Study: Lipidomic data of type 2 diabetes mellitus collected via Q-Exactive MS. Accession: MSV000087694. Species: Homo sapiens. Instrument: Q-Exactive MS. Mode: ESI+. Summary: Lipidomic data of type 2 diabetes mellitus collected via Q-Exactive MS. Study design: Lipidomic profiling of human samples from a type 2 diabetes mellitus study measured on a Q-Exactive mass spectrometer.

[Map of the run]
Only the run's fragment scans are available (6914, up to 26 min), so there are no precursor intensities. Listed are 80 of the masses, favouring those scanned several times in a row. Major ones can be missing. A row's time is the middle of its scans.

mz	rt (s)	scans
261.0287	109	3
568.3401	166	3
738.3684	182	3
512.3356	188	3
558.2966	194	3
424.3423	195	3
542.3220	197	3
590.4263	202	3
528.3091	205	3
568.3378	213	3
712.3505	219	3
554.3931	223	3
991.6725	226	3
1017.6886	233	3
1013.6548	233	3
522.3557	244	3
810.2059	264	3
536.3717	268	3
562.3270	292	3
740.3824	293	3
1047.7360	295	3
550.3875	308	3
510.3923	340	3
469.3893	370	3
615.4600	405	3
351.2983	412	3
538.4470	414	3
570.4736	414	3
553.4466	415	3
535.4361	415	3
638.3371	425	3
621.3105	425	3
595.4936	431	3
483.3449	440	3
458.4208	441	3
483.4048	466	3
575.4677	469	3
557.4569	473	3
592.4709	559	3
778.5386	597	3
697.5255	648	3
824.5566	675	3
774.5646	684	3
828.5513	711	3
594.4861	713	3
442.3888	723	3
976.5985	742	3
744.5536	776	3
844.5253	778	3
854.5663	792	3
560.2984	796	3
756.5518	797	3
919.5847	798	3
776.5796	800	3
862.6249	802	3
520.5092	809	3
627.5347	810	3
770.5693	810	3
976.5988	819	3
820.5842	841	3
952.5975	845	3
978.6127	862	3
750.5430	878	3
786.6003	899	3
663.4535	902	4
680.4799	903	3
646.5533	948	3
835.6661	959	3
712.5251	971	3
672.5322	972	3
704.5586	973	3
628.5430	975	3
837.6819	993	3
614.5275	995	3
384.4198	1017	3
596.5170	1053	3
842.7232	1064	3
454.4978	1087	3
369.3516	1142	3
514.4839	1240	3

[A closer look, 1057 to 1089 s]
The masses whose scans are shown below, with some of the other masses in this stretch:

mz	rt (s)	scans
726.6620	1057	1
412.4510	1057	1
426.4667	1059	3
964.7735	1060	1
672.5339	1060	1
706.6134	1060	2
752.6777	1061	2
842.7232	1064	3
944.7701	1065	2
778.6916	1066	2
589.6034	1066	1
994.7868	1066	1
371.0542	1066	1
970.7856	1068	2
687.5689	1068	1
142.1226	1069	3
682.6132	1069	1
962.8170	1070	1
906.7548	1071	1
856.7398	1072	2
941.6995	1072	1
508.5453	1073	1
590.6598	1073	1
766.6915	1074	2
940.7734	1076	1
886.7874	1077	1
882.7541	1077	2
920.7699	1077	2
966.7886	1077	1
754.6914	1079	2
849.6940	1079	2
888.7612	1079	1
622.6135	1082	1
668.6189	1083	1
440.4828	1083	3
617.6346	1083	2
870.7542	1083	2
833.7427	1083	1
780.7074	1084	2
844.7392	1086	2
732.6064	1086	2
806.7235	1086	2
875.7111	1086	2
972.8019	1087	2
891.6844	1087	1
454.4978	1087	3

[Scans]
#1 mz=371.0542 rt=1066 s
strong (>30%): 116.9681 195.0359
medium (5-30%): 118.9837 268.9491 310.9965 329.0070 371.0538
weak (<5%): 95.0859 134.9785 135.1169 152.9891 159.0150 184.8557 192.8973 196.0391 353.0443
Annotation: Likely metal adduct ion. (p = 0.78)

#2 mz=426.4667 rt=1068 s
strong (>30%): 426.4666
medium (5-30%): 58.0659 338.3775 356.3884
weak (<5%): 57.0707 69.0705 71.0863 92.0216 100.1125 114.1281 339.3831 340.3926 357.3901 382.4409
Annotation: Composition C28H60NO+; not identified further.

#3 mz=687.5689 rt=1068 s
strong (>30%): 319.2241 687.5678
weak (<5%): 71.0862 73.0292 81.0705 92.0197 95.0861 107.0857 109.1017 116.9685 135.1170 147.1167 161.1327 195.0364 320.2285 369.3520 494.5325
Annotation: Best ion formula, uncertain: C45H76NaO3+.

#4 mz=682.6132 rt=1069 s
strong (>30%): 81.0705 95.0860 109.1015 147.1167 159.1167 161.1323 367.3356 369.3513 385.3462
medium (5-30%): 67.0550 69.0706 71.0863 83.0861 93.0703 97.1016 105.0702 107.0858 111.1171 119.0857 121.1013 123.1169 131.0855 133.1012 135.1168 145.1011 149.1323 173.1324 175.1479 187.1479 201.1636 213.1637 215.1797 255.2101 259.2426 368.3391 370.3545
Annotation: C45H80NO3+; most likely C45H76O3 as [M+NH4]+. No structure assigned. (p = 0.92). Class: Steroids and steroid derivatives.
Peak formulas, by exact mass: 259.2426 = C19H31+; 215.1797 = C16H23+; 213.1637 = C16H21+; 201.1636 = C15H21+; 187.1479 = C14H19+; 175.1479 = C13H19+; 173.1324 = C13H17+; 161.1323 = C12H17+; 159.1167 = C12H15+; 149.1323 = C11H17+; 147.1167 = C11H15+; 145.1011 = C11H13+; 135.1168 = C10H15+; 133.1012 = C10H13+; 131.0855 = C10H11+; 123.1169 = C9H15+; 121.1013 = C9H13+; 119.0857 = C9H11+; 111.1171 = C8H15+; 109.1015 = C8H13+; 107.0858 = C8H11+; 105.0702 = C8H9+; 97.1016 = C7H13+; 95.0860 = C7H11+; 93.0703 = C7H9+; 83.0861 = C6H11+; 81.0705 = C6H9+; 71.0863 = C5H11+; 69.0706 = C5H9+; 67.0550 = C5H7+

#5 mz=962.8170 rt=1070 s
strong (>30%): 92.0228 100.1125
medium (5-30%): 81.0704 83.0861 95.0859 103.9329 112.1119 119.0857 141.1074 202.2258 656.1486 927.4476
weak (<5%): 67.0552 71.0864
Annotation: Best ion formula, uncertain: C62H108NO6+. (p = 0.58).
Peak formulas, by exact mass: 119.0857 = C9H11+; 95.0859 = C7H11+; 83.0861 = C6H11+; 81.0704 = C6H9+; 71.0864 = C5H11+; 67.0552 = C5H7+

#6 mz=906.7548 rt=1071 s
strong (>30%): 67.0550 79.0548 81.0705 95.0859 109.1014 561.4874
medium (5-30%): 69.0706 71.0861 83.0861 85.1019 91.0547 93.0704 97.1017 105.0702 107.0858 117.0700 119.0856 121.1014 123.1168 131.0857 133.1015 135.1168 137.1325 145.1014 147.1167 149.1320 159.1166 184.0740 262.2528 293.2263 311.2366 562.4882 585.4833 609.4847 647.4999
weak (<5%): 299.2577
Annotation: Composition C58H100NO6+; not identified further. (p = 0.99).
Peak formulas, by exact mass: 159.1166 = C12H15+; 147.1167 = C11H15+; 145.1014 = C11H13+; 137.1325 = C10H17+; 135.1168 = C10H15+; 133.1015 = C10H13+; 131.0857 = C10H11+; 123.1168 = C9H15+; 121.1014 = C9H13+; 119.0856 = C9H11+; 117.0700 = C9H9+; 109.1014 = C8H13+; 107.0858 = C8H11+; 105.0702 = C8H9+; 97.1017 = C7H13+; 95.0859 = C7H11+; 93.0704 = C7H9+; 91.0547 = C7H7+; 85.1019 = C6H13+; 83.0861 = C6H11+; 81.0705 = C6H9+; 79.0548 = C6H7+; 71.0861 = C5H11+; 69.0706 = C5H9+; 67.0550 = C5H7+

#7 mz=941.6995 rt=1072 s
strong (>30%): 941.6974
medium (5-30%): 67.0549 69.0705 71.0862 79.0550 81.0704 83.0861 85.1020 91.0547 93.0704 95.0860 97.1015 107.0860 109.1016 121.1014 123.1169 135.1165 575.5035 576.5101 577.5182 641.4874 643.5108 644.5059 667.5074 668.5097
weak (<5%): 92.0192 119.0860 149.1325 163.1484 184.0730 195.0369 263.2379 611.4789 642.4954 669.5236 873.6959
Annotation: Best ion formula, uncertain: C59H98KO6+.
Peak formulas, by exact mass: 941.6974 = C59H98KO6+ precursor; 669.5236 = C41H74KO4+; 667.5074 = C41H72KO4+; 643.5108 = C44H67O3+; 575.5035 = C37H67O4+; 263.2379 = C18H31O+; 163.1484 = C12H19+; 149.1325 = C11H17+; 135.1165 = C10H15+; 123.1169 = C9H15+; 121.1014 = C9H13+; 119.0860 = C9H11+; 109.1016 = C8H13+; 107.0860 = C8H11+; 97.1015 = C7H13+; 95.0860 = C7H11+; 93.0704 = C7H9+; 91.0547 = C7H7+; 85.1020 = C6H13+; 83.0861 = C6H11+; 81.0704 = C6H9+; 79.0550 = C6H7+; 71.0862 = C5H11+; 69.0705 = C5H9+; 67.0549 = C5H7+

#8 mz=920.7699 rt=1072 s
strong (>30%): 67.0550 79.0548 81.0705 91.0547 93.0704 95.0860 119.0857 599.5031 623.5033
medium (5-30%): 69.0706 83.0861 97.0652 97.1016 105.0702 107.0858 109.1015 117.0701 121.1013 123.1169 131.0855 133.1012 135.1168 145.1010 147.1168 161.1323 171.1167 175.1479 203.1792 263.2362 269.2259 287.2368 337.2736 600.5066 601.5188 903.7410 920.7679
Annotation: Level 3: TG 56:8 | C59H98O6 | [M+NH4]+. Only the total of carbons and double bonds is known.
Peak formulas, by exact mass: 920.7679 = C59H102NO6+ precursor; 203.1792 = C15H23+; 175.1479 = C13H19+; 171.1167 = C13H15+; 161.1323 = C12H17+; 147.1168 = C11H15+; 145.1010 = C11H13+; 135.1168 = C10H15+; 133.1012 = C10H13+; 131.0855 = C10H11+; 123.1169 = C9H15+; 121.1013 = C9H13+; 119.0857 = C9H11+; 117.0701 = C9H9+; 109.1015 = C8H13+; 107.0858 = C8H11+; 105.0702 = C8H9+; 97.1016 = C7H13+; 97.0652 = C6H9O+; 95.0860 = C7H11+; 93.0704 = C7H9+; 91.0547 = C7H7+; 83.0861 = C6H11+; 81.0705 = C6H9+; 79.0548 = C6H7+; 69.0706 = C5H9+; 67.0550 = C5H7+

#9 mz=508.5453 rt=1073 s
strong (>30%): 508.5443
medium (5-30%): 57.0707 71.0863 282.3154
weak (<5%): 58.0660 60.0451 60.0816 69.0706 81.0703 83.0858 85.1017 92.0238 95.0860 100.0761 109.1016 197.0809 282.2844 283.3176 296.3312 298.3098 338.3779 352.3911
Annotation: Composition C34H70NO+; not identified further. (p = 0.91).
Peak formulas, by exact mass: 508.5443 = C34H70NO+ precursor; 296.3312 = C20H42N+; 109.1016 = C8H13+; 100.0761 = C5H10NO+; 95.0860 = C7H11+; 85.1017 = C6H13+; 83.0858 = C6H11+; 81.0703 = C6H9+; 71.0863 = C5H11+; 69.0706 = C5H9+; 60.0816 = C3H10N+; 60.0451 = C2H6NO+; 58.0660 = C3H8N+; 57.0707 = C4H9+

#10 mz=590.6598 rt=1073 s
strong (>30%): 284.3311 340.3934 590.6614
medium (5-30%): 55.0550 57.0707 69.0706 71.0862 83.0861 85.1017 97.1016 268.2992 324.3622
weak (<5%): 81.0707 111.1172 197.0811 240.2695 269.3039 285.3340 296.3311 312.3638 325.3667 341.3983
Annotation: Best ion formula, uncertain: C41H84N+.

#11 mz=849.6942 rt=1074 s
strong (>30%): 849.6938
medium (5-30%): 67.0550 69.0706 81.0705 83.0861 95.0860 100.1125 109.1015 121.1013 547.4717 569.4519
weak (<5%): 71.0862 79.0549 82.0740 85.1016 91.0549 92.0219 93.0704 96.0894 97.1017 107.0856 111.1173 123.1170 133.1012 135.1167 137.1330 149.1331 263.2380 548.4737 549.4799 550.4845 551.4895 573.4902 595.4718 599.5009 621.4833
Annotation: Best ion formula, uncertain: C53H94NaO6+.
Peak formulas, by exact mass: 849.6938 = C53H94NaO6+ precursor; 595.4718 = C37H64NaO4+; 573.4902 = C37H65O4+; 547.4717 = C33H64NaO4+; 263.2380 = C18H31O+; 149.1331 = C11H17+; 137.1330 = C10H17+; 135.1167 = C10H15+; 133.1012 = C10H13+; 123.1170 = C9H15+; 121.1013 = C9H13+; 111.1173 = C8H15+; 109.1015 = C8H13+; 107.0856 = C8H11+; 97.1017 = C7H13+; 95.0860 = C7H11+; 93.0704 = C7H9+; 91.0549 = C7H7+; 85.1016 = C6H13+; 83.0861 = C6H11+; 81.0705 = C6H9+; 79.0549 = C6H7+; 71.0862 = C5H11+; 69.0706 = C5H9+; 67.0550 = C5H7+

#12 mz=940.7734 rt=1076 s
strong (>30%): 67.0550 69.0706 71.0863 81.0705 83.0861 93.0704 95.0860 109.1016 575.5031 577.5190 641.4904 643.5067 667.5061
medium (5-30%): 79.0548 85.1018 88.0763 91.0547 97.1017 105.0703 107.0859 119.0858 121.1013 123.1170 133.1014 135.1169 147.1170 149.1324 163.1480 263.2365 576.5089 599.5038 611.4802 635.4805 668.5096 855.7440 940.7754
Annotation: Low-mass fragments fit 147.1170 C11H15+, 135.1169 C10H15+, 133.1014 C10H13+, 123.1170 C9H15+, 121.1013 C9H13+, 119.0858 C9H11+, 109.1016 C8H13+, 107.0859 C8H11+, 105.0703 C8H9+, 97.1017 C7H13+, 95.0860 C7H11+, 93.0704 C7H9+, 91.0547 C7H7+, 88.0763 C4H10NO+, 85.1018 C6H13+, 83.0861 C6H11+, 81.0705 C6H9+, 79.0548 C6H7+, 71.0863 C5H11+, 69.0706 C5H9+, 67.0550 C5H7+.

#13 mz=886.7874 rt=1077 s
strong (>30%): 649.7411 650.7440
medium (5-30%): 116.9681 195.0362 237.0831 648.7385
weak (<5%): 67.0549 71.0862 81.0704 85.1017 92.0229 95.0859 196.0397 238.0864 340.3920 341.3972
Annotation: Best ion formula, uncertain: C56H104NO6+. This scan alone may not settle the call.

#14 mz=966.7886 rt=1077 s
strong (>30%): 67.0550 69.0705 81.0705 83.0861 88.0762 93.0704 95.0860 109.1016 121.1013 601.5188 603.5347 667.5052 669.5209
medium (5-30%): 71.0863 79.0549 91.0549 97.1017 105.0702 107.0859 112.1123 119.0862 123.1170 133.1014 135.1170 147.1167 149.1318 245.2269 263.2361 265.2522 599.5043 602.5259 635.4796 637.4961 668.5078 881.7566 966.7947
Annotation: Low-mass fragments fit 135.1170 C10H15+, 133.1014 C10H13+, 123.1170 C9H15+, 121.1013 C9H13+, 119.0862 C9H11+, 112.1123 C7H14N+, 109.1016 C8H13+, 107.0859 C8H11+, 105.0702 C8H9+, 97.1017 C7H13+, 95.0860 C7H11+, 93.0704 C7H9+, 91.0549 C7H7+, 88.0762 C4H10NO+, 83.0861 C6H11+, 81.0705 C6H9+, 79.0549 C6H7+, 71.0863 C5H11+, 69.0705 C5H9+, 67.0550 C5H7+.

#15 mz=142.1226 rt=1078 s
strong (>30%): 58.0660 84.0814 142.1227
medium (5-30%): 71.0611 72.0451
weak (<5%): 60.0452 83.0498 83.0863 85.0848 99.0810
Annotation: C8H16NO+; most likely C8H15NO as [M+H]+. No structure assigned. (p = 0.72).
Peak formulas, by exact mass: 142.1227 = C8H16NO+ precursor; 84.0814 = C5H10N+ (C3H6O lost); 72.0451 = C3H6NO+ (C5H10 lost); 58.0660 = C3H8N+ (C5H8O lost)

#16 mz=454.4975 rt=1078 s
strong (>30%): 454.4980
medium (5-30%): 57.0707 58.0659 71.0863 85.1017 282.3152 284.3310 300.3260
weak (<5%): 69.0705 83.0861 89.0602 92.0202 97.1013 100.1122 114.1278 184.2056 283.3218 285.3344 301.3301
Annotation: Composition C30H64NO+; not identified further.

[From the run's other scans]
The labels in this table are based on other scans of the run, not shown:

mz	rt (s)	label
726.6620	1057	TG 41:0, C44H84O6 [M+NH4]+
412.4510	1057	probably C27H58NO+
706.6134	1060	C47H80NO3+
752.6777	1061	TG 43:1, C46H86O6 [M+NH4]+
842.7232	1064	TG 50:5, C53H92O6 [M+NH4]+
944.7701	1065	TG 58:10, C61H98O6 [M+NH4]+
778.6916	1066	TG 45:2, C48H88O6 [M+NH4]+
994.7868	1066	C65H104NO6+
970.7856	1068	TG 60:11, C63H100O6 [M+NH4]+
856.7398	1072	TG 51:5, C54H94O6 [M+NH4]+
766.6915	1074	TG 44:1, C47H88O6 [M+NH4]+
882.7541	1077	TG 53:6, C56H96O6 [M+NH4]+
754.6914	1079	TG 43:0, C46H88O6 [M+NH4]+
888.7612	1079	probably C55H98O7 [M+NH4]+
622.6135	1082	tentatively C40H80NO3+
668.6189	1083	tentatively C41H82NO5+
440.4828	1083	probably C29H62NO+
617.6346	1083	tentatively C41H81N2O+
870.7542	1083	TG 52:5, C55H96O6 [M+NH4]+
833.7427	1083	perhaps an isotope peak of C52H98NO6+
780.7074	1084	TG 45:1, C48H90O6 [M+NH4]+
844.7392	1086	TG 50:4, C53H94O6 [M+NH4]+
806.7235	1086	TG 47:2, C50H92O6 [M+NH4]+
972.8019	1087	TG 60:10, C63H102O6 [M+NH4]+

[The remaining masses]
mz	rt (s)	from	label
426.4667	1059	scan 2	probably C28H60NO+
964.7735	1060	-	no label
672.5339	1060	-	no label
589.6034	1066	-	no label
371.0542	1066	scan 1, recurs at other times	probably a metal adduct ion (perhaps background, or a peak's tail)
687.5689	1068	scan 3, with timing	probably [M+Na]+ of the molecule that gives 682.6132 (C45H76O3)
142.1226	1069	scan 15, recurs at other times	probably C8H15NO [M+H]+ (perhaps background, or a peak's tail)
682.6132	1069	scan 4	probably C45H76O3 [M+NH4]+
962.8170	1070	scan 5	tentatively C62H108NO6+
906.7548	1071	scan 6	C58H100NO6+
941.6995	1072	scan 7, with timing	probably [M+K]+ of the molecule that gives 920.7699 (TG 56:8)
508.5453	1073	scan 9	C34H70NO+
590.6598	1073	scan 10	tentatively C41H84N+
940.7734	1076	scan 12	no label
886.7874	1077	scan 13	tentatively C56H104NO6+
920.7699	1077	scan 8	TG 56:8, C59H98O6 [M+NH4]+
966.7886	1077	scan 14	no label
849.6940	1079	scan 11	tentatively C53H94NaO6+
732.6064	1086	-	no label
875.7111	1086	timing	probably [M+Na]+ of the molecule that gives 870.7542 (TG 52:5)
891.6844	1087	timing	probably [M+K]+ of the molecule that gives 870.7542 (TG 52:5)
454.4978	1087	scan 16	probably C30H64NO+

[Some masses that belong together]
- At 1069 s, 2 masses probably come from one molecule, C45H76O3: 682.6132 [M+NH4]+ and 687.5689 [M+Na]+.
- At 1077 s, 2 masses probably come from one molecule, TG 56:8 (C59H98O6): 920.7699 [M+NH4]+ and 941.6995 [M+K]+.
- At 1083 s, 3 masses probably come from one molecule, TG 52:5 (C55H96O6): 870.7542 [M+NH4]+, 875.7111 [M+Na]+ and 891.6844 [M+K]+.